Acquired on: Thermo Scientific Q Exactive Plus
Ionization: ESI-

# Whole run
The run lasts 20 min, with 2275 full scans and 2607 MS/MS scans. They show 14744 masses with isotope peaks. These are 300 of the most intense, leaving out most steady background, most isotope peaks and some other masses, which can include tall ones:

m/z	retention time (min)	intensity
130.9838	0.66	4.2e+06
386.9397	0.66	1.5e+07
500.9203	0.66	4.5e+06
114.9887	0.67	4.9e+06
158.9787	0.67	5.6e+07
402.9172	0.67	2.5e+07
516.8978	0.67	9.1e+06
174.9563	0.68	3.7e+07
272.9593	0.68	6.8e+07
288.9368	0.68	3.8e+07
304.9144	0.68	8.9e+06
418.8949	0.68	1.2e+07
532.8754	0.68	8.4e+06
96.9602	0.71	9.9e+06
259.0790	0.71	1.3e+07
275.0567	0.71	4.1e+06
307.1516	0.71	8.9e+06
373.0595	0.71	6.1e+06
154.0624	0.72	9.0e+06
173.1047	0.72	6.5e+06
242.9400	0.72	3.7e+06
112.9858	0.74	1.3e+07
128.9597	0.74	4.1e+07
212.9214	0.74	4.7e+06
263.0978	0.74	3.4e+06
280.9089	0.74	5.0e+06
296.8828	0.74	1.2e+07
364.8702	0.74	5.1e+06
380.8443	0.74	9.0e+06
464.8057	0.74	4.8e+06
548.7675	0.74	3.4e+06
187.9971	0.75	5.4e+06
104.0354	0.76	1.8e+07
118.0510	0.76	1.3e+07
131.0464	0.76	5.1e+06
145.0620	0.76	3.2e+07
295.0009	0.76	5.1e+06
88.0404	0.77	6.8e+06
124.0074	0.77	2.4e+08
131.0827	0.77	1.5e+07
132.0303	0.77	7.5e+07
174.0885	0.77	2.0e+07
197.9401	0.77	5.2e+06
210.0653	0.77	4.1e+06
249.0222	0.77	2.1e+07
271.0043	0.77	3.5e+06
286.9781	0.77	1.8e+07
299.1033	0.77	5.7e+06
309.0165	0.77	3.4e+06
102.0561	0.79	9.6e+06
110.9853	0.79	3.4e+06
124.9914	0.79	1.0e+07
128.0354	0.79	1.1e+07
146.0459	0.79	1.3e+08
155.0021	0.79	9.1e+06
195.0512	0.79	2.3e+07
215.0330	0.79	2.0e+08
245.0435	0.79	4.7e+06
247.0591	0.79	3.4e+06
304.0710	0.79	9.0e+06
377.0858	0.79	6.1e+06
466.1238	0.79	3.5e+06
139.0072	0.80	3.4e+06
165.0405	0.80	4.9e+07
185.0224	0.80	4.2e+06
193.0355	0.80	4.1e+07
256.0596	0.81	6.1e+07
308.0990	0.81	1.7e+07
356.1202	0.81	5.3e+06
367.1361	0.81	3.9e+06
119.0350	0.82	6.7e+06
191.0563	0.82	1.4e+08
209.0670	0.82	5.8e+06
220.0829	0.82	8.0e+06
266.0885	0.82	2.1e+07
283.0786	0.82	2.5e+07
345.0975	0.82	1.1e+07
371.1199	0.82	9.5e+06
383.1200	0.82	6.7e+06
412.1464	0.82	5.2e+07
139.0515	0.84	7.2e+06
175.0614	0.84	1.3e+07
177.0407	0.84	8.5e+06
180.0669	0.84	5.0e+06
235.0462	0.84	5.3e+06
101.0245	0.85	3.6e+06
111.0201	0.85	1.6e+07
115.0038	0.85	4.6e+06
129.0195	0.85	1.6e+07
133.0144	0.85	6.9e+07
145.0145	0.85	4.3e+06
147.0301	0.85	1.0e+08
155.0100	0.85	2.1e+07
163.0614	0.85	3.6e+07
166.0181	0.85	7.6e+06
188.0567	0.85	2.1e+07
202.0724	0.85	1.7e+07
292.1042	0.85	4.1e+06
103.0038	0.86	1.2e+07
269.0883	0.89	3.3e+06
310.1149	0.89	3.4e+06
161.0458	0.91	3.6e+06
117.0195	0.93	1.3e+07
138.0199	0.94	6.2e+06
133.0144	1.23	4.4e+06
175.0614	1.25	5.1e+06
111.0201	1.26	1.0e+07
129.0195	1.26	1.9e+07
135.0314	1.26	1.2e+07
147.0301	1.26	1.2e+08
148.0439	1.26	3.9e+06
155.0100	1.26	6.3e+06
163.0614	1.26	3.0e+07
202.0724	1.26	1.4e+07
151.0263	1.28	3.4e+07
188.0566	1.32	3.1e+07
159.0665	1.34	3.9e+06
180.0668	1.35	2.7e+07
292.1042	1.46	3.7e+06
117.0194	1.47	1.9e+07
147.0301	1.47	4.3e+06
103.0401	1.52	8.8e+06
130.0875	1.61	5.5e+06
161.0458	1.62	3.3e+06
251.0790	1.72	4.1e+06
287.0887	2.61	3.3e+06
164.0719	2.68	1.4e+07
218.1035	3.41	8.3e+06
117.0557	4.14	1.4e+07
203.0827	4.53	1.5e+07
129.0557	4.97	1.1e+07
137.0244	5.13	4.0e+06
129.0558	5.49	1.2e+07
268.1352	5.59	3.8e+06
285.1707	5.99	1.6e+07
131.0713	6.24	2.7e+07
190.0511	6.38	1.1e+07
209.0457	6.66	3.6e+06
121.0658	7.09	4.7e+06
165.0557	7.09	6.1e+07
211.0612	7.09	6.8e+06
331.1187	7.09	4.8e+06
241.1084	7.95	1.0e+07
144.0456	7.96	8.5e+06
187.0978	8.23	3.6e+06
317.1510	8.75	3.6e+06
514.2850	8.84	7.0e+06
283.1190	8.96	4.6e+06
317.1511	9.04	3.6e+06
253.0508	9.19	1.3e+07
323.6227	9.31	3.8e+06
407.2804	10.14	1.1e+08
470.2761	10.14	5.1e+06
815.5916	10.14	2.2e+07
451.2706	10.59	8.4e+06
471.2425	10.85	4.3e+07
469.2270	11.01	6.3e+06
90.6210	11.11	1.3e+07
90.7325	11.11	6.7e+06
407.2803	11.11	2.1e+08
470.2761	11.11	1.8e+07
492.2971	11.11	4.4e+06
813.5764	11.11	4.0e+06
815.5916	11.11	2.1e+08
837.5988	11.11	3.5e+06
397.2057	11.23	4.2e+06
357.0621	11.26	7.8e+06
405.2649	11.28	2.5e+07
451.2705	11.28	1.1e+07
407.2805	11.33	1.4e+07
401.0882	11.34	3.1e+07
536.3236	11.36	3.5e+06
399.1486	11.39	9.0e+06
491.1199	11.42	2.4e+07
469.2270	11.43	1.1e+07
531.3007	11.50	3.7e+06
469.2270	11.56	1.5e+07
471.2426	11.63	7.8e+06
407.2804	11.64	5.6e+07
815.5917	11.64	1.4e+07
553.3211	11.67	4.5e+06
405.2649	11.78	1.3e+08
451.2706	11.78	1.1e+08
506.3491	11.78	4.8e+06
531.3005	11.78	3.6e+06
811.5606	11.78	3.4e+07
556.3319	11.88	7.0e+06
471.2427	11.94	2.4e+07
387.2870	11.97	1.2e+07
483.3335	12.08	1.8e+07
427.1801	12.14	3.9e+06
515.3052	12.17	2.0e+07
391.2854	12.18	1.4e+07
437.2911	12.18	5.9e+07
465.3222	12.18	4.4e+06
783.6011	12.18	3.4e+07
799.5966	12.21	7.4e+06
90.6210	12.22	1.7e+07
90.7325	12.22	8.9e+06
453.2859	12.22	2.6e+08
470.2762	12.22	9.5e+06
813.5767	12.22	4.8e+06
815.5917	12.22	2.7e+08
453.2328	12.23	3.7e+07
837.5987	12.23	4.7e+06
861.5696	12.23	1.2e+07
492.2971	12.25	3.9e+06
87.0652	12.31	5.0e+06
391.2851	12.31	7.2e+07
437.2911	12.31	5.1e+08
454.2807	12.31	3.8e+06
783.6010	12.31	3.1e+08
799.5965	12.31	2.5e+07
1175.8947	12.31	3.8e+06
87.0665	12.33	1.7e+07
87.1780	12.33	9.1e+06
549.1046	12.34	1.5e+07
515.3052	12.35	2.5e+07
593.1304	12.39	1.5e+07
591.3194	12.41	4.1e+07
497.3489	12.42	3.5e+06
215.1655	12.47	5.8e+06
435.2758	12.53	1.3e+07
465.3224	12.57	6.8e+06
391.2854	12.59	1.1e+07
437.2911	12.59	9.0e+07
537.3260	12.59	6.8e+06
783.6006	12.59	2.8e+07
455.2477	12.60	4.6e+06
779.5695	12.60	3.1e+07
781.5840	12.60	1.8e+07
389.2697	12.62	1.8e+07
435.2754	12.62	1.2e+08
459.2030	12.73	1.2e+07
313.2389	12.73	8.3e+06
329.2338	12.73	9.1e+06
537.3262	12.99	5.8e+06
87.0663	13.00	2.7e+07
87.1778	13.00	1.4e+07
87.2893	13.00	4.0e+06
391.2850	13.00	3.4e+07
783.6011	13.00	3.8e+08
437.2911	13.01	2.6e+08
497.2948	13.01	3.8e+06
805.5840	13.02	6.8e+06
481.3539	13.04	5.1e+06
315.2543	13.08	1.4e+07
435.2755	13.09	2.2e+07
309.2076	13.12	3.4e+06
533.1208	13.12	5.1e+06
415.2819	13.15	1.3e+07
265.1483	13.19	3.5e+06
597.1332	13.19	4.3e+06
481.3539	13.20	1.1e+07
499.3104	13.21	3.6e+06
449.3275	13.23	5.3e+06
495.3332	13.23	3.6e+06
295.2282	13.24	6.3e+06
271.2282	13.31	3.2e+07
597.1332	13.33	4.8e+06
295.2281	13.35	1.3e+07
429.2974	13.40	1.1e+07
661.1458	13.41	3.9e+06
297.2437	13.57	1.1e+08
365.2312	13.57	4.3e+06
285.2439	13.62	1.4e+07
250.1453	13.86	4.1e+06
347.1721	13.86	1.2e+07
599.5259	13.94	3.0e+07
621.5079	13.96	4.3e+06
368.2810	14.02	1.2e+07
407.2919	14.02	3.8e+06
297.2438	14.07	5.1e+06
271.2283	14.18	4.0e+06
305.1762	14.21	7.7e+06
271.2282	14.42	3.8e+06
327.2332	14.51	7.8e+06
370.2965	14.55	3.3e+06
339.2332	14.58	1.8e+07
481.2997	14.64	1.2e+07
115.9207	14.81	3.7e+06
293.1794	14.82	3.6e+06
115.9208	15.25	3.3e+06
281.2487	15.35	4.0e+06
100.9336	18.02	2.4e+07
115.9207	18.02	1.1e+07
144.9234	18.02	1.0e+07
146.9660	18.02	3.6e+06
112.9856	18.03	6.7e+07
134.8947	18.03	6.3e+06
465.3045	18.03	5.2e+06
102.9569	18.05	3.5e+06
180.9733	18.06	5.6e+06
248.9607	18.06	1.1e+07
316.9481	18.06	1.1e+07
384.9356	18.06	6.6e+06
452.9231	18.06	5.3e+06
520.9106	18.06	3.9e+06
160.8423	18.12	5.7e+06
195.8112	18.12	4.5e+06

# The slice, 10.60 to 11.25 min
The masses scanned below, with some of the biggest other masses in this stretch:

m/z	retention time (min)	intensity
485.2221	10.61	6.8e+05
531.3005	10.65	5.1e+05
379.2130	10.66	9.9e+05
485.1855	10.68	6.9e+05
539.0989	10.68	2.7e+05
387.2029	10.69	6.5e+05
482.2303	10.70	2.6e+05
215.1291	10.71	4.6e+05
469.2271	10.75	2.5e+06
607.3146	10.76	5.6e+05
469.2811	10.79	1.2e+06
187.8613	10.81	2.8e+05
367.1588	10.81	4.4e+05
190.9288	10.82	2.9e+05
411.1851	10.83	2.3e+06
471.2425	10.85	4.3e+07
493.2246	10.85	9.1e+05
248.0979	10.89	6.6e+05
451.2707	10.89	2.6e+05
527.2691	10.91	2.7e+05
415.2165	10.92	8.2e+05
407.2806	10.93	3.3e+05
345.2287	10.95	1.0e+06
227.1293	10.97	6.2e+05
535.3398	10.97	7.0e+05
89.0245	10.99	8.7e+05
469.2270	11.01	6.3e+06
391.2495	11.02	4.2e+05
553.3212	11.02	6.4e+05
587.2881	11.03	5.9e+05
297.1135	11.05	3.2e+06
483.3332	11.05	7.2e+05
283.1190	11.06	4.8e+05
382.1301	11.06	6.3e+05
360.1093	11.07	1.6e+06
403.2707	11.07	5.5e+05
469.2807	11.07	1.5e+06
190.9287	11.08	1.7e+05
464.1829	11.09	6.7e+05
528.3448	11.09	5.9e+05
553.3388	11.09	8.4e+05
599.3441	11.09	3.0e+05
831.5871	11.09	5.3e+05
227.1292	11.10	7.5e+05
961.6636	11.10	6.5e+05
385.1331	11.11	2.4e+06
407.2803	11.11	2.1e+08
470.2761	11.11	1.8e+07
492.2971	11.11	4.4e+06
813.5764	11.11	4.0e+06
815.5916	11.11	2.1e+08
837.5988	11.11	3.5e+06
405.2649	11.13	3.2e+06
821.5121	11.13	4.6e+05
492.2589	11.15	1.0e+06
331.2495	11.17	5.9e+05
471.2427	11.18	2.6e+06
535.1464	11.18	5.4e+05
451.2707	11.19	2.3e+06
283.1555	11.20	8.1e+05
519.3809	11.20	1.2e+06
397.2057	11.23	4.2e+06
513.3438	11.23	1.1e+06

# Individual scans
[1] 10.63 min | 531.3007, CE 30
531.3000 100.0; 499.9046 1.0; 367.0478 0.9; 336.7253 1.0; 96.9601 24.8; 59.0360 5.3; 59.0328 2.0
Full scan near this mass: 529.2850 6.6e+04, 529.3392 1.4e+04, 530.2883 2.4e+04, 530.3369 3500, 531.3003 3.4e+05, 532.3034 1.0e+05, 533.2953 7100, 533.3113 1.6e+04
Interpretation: C27H47O8S-; most likely C27H48O8S as [M-H]-. No structure assigned. Estimated probability 0.95. Likely class: Steroids and steroid derivatives.
Ranked candidates for C27H48O8S [M-H]-:
- CC(C)C(O)CCC(C)C1CC(OS(=O)(=O)O)C2C3CC(O)C4(O)CC(O)CCC4(C)C3CCC12C, p=15%
- 5b-Cyprinol sulfate, CC(CCCC(CO)COS(=O)(=O)O)C1CCC2C3C(O)CC4CC(O)CCC4(C)C3CC(O)C12C, p=9%
- CC(C)CCCC(C)C1C(OS(=O)(=O)O)C(O)C2C3CC(O)C4(O)CC(O)CCC4(C)C3CCC21C, p=7%
- CC(CCCC(C)C1CC(O)C2C3CC(O)C4(O)CC(O)CCC4(C)C3CCC12C)COS(=O)(=O)O, p=4%
- CC(CO)CCCC(C)C1CC(OS(=O)(=O)O)C2C3CC(O)C4(O)CC(O)CCC4(C)C3CCC12C, p=4%
- none of these, p=61%
Peaks:
- 531.3000 = precursor
- 96.9601 = HO4S-

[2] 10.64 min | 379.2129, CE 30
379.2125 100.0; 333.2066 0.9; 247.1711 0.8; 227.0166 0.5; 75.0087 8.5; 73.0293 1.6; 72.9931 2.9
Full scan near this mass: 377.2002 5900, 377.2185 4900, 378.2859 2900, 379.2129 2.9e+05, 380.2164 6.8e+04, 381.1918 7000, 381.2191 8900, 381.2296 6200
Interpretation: The ion is C21H31O6-. Estimated probability 0.99. Likely class: Steroids and steroid derivatives.
Peaks:
- 379.2125 = precursor
- 333.2066 = C20H29O4- loss of CH2O2
- 247.1711 = C16H23O2-
- 75.0087 = C2H3O3-
- 73.0293 = C3H5O2-
- 72.9931 = C2HO3-

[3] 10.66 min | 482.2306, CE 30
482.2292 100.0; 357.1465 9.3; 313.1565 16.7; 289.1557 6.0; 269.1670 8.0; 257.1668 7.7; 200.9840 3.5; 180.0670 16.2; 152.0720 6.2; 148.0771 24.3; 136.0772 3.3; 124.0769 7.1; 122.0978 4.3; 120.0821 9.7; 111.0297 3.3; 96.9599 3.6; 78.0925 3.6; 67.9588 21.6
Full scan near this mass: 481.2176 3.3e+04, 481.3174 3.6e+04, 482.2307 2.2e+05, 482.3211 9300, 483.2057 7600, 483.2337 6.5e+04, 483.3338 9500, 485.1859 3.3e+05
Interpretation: Best ion formula, uncertain: C26H32N3O6-. Estimated probability 0.58.
Peaks:
- 482.2292 = precursor
- 357.1465 = C19H21N2O5-
- 313.1565 = C18H21N2O3-
- 289.1557 = C16H21N2O3-
- 257.1668 = C16H21N2O-
- 180.0670 = C9H10NO3-
- 152.0720 = C8H10NO2-
- 148.0771 = C9H10NO-
- 136.0772 = C8H10NO-
- 124.0769 = C7H10NO-
- 122.0978 = C8H12N-
- 120.0821 = C8H10N-
- 111.0297 = C2H7O5-

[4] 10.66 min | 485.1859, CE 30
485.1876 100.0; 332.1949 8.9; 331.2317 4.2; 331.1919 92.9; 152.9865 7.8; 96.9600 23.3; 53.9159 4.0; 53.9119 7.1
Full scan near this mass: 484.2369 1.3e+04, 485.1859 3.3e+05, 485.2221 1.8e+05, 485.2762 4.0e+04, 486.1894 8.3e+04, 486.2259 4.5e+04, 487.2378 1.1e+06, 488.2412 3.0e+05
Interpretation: Best ion formula, uncertain: C23H33O9S-. Estimated probability 0.57.
Peaks:
- 485.1876 = precursor
- 331.1919 = C20H27O4-
- 152.9865 = C3H5O5S-
- 96.9600 = HO4S-

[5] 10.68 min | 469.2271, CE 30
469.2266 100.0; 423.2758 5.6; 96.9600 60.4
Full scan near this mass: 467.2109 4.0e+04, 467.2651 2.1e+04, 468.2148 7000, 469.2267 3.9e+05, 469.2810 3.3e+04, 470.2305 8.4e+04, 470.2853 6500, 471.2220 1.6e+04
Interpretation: Best ion formula, uncertain: C24H37O7S-. Estimated probability 0.63.
Peaks:
- 469.2266 = precursor
- 96.9600 = HO4S-

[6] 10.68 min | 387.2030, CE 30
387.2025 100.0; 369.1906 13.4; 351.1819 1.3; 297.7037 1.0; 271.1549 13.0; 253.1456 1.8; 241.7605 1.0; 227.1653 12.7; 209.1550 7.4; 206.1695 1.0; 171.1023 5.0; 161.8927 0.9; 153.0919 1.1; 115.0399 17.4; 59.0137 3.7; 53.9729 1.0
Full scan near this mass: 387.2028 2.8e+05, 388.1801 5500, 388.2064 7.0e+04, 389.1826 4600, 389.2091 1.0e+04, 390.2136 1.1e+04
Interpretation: C19H31O8-; most likely C19H32O8 as [M-H]-. No structure assigned. Estimated probability 0.99. Likely class: Fatty Acyls.
Peaks:
- 387.2025 = precursor
- 351.1819 = C19H27O6- loss of 2 H2O
- 271.1549 = C14H23O5-
- 227.1653 = C13H23O3-
- 209.1550 = C13H21O2-
- 171.1023 = C9H15O3-
- 153.0919 = C9H13O2-
- 115.0399 = C5H7O3-
- 59.0137 = C2H3O2-

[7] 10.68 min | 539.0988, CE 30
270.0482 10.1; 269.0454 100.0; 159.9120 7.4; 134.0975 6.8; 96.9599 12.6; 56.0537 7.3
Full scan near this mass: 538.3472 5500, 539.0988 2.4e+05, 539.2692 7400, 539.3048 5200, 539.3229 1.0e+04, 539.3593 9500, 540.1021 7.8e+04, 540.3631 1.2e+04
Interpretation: Best ion formula, uncertain: C30H19O10-. Estimated probability 0.88.
Peaks:
- 269.0454 = C15H9O5-

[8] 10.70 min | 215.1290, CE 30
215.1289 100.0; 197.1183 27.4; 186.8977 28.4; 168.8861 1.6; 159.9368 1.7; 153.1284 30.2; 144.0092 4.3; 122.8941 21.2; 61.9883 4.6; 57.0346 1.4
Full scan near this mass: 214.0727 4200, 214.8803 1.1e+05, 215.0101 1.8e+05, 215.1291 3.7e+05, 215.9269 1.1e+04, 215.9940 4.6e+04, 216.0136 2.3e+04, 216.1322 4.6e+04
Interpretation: Best ion formula, uncertain: C11H19O4-. This scan alone may not settle the call.

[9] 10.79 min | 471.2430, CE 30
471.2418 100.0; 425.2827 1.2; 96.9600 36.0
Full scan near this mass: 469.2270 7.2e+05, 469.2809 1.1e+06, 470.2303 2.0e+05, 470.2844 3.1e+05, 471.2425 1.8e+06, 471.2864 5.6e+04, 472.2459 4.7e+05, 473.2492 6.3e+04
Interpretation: Best ion formula, uncertain: C24H39O7S-. Estimated probability 0.58.
Ranked candidates for C24H40O7S [M-H]-:
- 3-Ketopetromyzonol sulfate, CC(CCCOS(=O)(=O)O)C1CCC2C3C(O)CC4CC(=O)CCC4(C)C3CC(O)C12C, p=11%
- CC(CCC(=O)O)C1CCC2C3CCC4CC(OS(=O)(=O)O)CCC4(C)C3CC(O)C12C, p=9%
- Ursodeoxycholic acid 3-sulfate, CC(CCC(=O)O)C1CCC2C3C(O)CC4CC(OS(=O)(=O)O)CCC4(C)C3CCC12C, p=9%
- deoxycholic acid 12-sulfate, CC(CCC(=O)O)C1CCC2C3CCC4CC(O)CCC4(C)C3CC(OS(=O)(=O)O)C12C, p=7%
- none of these, p=64%
Peaks:
- 471.2418 = precursor
- 96.9600 = HO4S-

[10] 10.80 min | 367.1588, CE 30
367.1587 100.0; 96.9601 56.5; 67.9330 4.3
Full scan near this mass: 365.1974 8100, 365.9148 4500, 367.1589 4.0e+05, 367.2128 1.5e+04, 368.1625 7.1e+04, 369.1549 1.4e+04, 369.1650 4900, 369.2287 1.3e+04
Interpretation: [M-H]- of C19H28O5S; best candidate, uncertain: dehydroepiandrosterone sulfate, CC12CCC3C(CC=C4CC(OS(=O)(=O)O)CCC43C)C1CCC2=O. Estimated probability 0.66. Likely class: Steroids and steroid derivatives.
Ranked candidates for C19H28O5S [M-H]-:
- dehydroepiandrosterone sulfate, CC12CCC3C(CC=C4CC(OS(=O)(=O)O)CCC43C)C1CCC2=O, p=66%
- CC1CC2C(CC=C3CC(OS(=O)(=O)O)CCC32C)C2CCC(=O)C12, p=11%
- testosterone sulfate, CC12CCC(=O)C=C1CCC1C2CCC2(C)C(OS(=O)(=O)O)CCC12, p=5%
- none of these, p=18%
Peaks:
- 367.1587 = precursor
- 96.9601 = HO4S-

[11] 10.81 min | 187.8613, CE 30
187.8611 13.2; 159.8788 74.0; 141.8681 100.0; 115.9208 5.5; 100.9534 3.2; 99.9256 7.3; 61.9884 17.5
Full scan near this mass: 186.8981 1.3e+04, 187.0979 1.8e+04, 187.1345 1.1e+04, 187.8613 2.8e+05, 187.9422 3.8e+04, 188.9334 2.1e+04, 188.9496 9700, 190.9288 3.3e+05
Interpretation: Likely inorganic or metal-containing ion. Estimated probability 0.80.

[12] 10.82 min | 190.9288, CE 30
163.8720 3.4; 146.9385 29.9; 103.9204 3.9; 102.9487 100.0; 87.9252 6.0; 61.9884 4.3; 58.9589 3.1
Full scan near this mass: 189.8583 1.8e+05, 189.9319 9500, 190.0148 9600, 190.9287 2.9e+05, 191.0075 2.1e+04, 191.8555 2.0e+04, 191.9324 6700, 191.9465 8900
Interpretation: Likely inorganic or metal-containing ion. Estimated probability 0.80.

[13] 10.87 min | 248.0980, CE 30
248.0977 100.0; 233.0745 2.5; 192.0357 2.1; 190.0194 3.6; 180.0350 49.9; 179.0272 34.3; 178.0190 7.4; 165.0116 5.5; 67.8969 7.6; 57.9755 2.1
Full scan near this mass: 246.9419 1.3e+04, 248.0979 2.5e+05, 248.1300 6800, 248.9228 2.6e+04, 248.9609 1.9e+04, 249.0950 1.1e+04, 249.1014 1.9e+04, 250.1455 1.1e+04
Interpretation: C11H14N5S-; most likely C11H15N5S as [M-H]-. No structure assigned. Estimated probability 0.97. Likely class: Imidazopyrimidines.
Ranked candidates for C11H15N5S [M-H]-:
- N-(3-methylbut-2-enyl)-2-methylsulfanyl-7H-purin-6-amine, CSc1nc(NCC=C(C)C)c2[nH]cnc2n1, p=43%
- N-(3-methylbut-2-enyl)-8-methylsulfanyl-7H-purin-6-amine, CSc1nc2ncnc(NCC=C(C)C)c2[nH]1, p=9%
- none of these, p=48%
Peaks:
- 248.0977 = precursor
- 192.0357 = C7H6N5S- loss of C4H8
- 190.0194 = C7H4N5S- loss of C4H10
- 180.0350 = C6H6N5S- loss of C5H8
- 179.0272 = C6H5N5S-•
- 178.0190 = C6H4N5S- loss of C5H10
- 165.0116 = C5H3N5S-•
- 57.9755 = CNS-

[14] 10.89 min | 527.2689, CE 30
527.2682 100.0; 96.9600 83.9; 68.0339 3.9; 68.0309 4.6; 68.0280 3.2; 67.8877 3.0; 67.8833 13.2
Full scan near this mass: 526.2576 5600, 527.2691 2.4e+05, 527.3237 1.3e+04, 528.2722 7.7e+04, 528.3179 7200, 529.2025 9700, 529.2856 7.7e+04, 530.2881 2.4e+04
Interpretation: C27H43O8S-; most likely C27H44O8S as [M-H]-. No structure assigned. This scan alone may not settle the call. Estimated probability 0.92.
Peaks:
- 527.2682 = precursor
- 96.9600 = HO4S-

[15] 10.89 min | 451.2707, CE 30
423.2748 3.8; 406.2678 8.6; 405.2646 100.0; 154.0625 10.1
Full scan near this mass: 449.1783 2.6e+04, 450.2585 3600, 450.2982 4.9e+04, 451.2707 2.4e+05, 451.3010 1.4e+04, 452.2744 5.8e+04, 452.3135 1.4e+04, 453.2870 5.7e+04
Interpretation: The ion is C25H39O7-. Estimated probability 0.98. Likely class: Steroids and steroid derivatives. This scan alone may not settle the call.
Peaks:
- 405.2646 = C24H37O5- loss of CH2O2

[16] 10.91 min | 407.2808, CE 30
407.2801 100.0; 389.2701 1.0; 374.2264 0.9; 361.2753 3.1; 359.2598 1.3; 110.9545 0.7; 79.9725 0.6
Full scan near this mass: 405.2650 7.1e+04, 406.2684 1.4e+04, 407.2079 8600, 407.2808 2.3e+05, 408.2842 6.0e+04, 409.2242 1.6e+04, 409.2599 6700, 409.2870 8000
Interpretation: The ion is C24H39O5-. Estimated probability 0.99.
Peaks:
- 407.2801 = precursor
- 389.2701 = C24H37O4- loss of H2O
- 361.2753 = C23H37O3- loss of CH2O2
- 359.2598 = C23H35O3- loss of CH4O2

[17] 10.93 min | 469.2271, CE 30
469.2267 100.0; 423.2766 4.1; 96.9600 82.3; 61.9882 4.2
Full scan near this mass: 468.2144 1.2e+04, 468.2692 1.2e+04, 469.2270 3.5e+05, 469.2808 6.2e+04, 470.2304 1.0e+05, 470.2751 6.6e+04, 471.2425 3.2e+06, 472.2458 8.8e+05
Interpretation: C24H37O7S-; most likely C24H38O7S as [M-H]-. No structure assigned. Estimated probability 0.79. Likely class: Steroids and steroid derivatives.
Peaks:
- 469.2267 = precursor
- 96.9600 = HO4S-

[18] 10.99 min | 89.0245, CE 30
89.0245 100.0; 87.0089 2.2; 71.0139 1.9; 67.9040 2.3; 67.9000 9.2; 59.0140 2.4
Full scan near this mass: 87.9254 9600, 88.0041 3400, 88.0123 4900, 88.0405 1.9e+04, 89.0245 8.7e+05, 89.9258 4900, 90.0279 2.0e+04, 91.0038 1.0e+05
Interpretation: C3H5O3-; most likely C3H6O3 as [M-H]-. No structure assigned.

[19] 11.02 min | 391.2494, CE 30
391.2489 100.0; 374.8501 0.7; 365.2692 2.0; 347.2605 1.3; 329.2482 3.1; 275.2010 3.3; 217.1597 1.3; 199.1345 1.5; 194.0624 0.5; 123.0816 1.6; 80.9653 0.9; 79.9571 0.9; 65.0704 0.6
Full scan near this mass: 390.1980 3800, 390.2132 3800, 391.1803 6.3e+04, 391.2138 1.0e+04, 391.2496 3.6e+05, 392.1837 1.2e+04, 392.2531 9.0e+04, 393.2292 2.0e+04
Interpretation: C23H35O5-; most likely C23H36O5 as [M-H]-. No structure assigned. Estimated probability 0.95.
Ranked candidates for C23H36O5 [M-H]-:
- CC(CC(=O)O)C1CCC2C3C(=O)CC4CC(O)CCC4(C)C3CC(O)C12C, p=42%
- CC12CCC(=O)CC1CC(O)C1C2CC(O)C2(C)C(CCCC(=O)O)CCC12, p=11%
- none of these, p=47%
Peaks:
- 391.2489 = precursor
- 329.2482 = C22H33O2- loss of CH2O3
- 275.2010 = C18H27O2-
- 217.1597 = C15H21O-
- 199.1345 = C11H19O3-
- 123.0816 = C8H11O-

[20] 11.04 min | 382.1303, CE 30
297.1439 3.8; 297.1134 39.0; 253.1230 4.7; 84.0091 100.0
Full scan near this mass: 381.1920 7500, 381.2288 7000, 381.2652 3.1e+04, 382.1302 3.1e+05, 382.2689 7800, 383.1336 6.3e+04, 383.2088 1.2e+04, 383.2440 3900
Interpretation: Best ion formula, uncertain: C21H20NO6-. Estimated probability 0.73.
Peaks:
- 297.1134 = C18H17O4- loss of C3H3NO2
- 253.1230 = C17H17O2-
- 84.0091 = C3H2NO2-

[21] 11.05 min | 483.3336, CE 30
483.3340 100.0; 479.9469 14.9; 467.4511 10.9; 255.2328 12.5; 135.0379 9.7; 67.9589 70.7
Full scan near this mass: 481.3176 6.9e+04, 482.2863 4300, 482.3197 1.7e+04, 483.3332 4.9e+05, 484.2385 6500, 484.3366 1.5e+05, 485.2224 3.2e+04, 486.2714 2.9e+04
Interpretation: Best ion formula, uncertain: C27H47O7-. This scan alone may not settle the call.

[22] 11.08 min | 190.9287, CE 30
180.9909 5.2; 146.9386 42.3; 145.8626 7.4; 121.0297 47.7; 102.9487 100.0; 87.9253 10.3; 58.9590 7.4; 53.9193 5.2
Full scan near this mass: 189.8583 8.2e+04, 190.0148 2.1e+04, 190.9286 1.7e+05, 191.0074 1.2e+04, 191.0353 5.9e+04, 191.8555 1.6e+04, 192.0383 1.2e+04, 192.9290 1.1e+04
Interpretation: Likely inorganic or metal-containing ion. Estimated probability 0.80.

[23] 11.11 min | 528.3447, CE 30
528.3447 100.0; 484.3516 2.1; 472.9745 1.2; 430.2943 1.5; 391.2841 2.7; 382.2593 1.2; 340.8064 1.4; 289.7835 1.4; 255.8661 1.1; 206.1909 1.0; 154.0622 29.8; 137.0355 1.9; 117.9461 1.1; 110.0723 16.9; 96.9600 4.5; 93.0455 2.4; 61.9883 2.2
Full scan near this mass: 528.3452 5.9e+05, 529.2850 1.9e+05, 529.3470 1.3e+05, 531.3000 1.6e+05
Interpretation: C30H46N3O5-; most likely C30H47N3O5 as [M-H]-. No structure assigned. Estimated probability 0.99. Likely class: Steroids and steroid derivatives.
Ranked candidates for C30H47N3O5 [M-H]-:
- His-CDCA, CC(CCC(=O)NC(Cc1cnc[nH]1)C(=O)O)C1CCC2C3C(O)CC4CC(O)CCC4(C)C3CCC12C, p=13%
- His-HDCA, CC(CCC(=O)NC(Cc1cnc[nH]1)C(=O)O)C1CCC2C3CC(O)C4CC(O)CCC4(C)C3CCC12C (in silico), p=5%
- His-DCA, CC(CCC(=O)NC(Cc1cnc[nH]1)C(=O)O)C1CCC2C3CCC4CC(O)CCC4(C)C3CC(O)C12C, p=3%
- none of these, p=79%
Peaks:
- 528.3447 = precursor
- 154.0622 = C6H8N3O2-
- 137.0355 = C6H5N2O2-
- 110.0723 = C5H8N3-
- 93.0455 = C5H5N2-

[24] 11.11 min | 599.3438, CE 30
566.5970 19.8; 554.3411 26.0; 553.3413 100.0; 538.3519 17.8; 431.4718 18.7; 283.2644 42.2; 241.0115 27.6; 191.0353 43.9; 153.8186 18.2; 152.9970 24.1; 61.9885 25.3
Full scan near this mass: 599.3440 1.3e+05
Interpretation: Best ion formula, uncertain: C31H51O11-.

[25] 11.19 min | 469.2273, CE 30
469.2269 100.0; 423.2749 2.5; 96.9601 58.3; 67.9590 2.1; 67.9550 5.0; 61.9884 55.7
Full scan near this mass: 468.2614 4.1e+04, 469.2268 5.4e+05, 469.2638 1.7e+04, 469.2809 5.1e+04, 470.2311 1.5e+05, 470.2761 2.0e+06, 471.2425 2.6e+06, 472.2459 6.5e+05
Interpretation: The ion is C24H37O7S-. Estimated probability 0.90. Likely class: Steroids and steroid derivatives. This scan alone may not settle the call.
Peaks:
- 469.2269 = precursor
- 96.9601 = HO4S-

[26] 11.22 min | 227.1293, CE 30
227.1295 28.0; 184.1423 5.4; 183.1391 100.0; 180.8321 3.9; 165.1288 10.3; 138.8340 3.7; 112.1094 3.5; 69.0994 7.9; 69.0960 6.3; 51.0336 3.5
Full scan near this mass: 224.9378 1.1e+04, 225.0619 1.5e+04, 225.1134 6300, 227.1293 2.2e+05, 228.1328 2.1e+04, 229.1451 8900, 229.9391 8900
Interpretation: C12H19O4-; most likely C12H20O4 as [M-H]-. No structure assigned. This scan alone may not settle the call. Estimated probability 0.93.
Peaks:
- 227.1295 = precursor
- 183.1391 = C11H19O2- loss of CO2
- 165.1288 = C11H17O- loss of CH2O3

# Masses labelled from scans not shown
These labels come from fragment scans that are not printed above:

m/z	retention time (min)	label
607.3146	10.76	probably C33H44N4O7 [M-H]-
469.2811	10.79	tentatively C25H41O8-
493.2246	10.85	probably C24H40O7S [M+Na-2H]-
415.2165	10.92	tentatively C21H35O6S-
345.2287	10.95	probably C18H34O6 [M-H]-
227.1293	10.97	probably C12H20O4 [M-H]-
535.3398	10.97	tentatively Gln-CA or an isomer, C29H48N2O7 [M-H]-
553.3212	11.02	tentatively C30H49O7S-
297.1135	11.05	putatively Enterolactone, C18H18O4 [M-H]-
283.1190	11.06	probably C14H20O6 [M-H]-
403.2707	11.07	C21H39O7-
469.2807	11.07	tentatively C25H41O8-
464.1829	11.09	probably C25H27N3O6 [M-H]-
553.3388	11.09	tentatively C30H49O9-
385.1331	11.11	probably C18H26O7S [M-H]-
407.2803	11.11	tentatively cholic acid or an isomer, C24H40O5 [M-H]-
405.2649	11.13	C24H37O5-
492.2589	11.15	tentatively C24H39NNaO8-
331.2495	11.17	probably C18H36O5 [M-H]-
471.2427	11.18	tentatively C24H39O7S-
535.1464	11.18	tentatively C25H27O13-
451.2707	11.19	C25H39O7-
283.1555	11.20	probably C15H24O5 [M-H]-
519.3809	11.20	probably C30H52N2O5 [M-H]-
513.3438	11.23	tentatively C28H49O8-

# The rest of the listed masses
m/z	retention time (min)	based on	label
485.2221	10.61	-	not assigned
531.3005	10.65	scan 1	probably C27H48O8S [M-H]-
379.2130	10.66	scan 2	C21H31O6-
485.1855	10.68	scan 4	tentatively C23H33O9S-
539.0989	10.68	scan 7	tentatively C30H19O10-
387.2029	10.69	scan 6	probably C19H32O8 [M-H]-
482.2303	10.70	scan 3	tentatively C26H32N3O6-
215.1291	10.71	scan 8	tentatively C11H19O4-
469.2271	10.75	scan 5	tentatively C24H37O7S-
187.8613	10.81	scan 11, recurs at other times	probably an inorganic or metal-containing ion (perhaps background, or a peak's tail)
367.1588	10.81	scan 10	tentatively dehydroepiandrosterone sulfate, C19H28O5S [M-H]-
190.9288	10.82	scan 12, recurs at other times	probably an inorganic or metal-containing ion (perhaps background, or a peak's tail)
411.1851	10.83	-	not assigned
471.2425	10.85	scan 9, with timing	probably [M-H]- of the molecule that gives 493.2246 (C24H40O7S)
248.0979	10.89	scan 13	probably C11H15N5S [M-H]-
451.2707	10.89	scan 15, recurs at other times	probably C25H39O7- (perhaps background, or a peak's tail)
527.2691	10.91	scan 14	probably C27H44O8S [M-H]-
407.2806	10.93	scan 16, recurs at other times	C24H39O5- (perhaps background, or a peak's tail)
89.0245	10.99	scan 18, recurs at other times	probably C3H6O3 [M-H]- (perhaps background, or a peak's tail)
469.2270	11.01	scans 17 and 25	probably C24H38O7S [M-H]-
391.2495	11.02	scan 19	probably C23H36O5 [M-H]-
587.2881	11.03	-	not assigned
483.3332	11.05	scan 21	tentatively C27H47O7-
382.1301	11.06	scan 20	tentatively C21H20NO6-
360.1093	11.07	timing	probably [M+NO3]- of the molecule that gives 297.1135 (putatively Enterolactone)
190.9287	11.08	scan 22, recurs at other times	probably an inorganic or metal-containing ion (perhaps background, or a peak's tail)
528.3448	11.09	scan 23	probably C30H47N3O5 [M-H]-
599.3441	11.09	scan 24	tentatively C31H51O11-
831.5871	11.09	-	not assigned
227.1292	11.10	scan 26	probably C12H20O4 [M-H]-
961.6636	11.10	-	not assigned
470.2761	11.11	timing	probably [M+NO3]- of the molecule that gives 407.2803 (tentatively cholic acid or an isomer)
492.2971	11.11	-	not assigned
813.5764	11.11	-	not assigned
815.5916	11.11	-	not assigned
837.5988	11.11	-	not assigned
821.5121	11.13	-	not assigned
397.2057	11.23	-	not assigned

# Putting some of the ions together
- At 10.85 min, 2 masses probably come from one molecule, C24H40O7S: 493.2246 [M+Na-2H]- and 471.2425 [M-H]-.
- At 11.05 min, 2 masses probably come from one molecule, putatively Enterolactone (C18H18O4): 297.1135 [M-H]- and 360.1093 [M+NO3]-.
- At 11.11 min, 2 masses probably come from one molecule, tentatively cholic acid or an isomer (C24H40O5): 407.2803 [M-H]- and 470.2761 [M+NO3]-.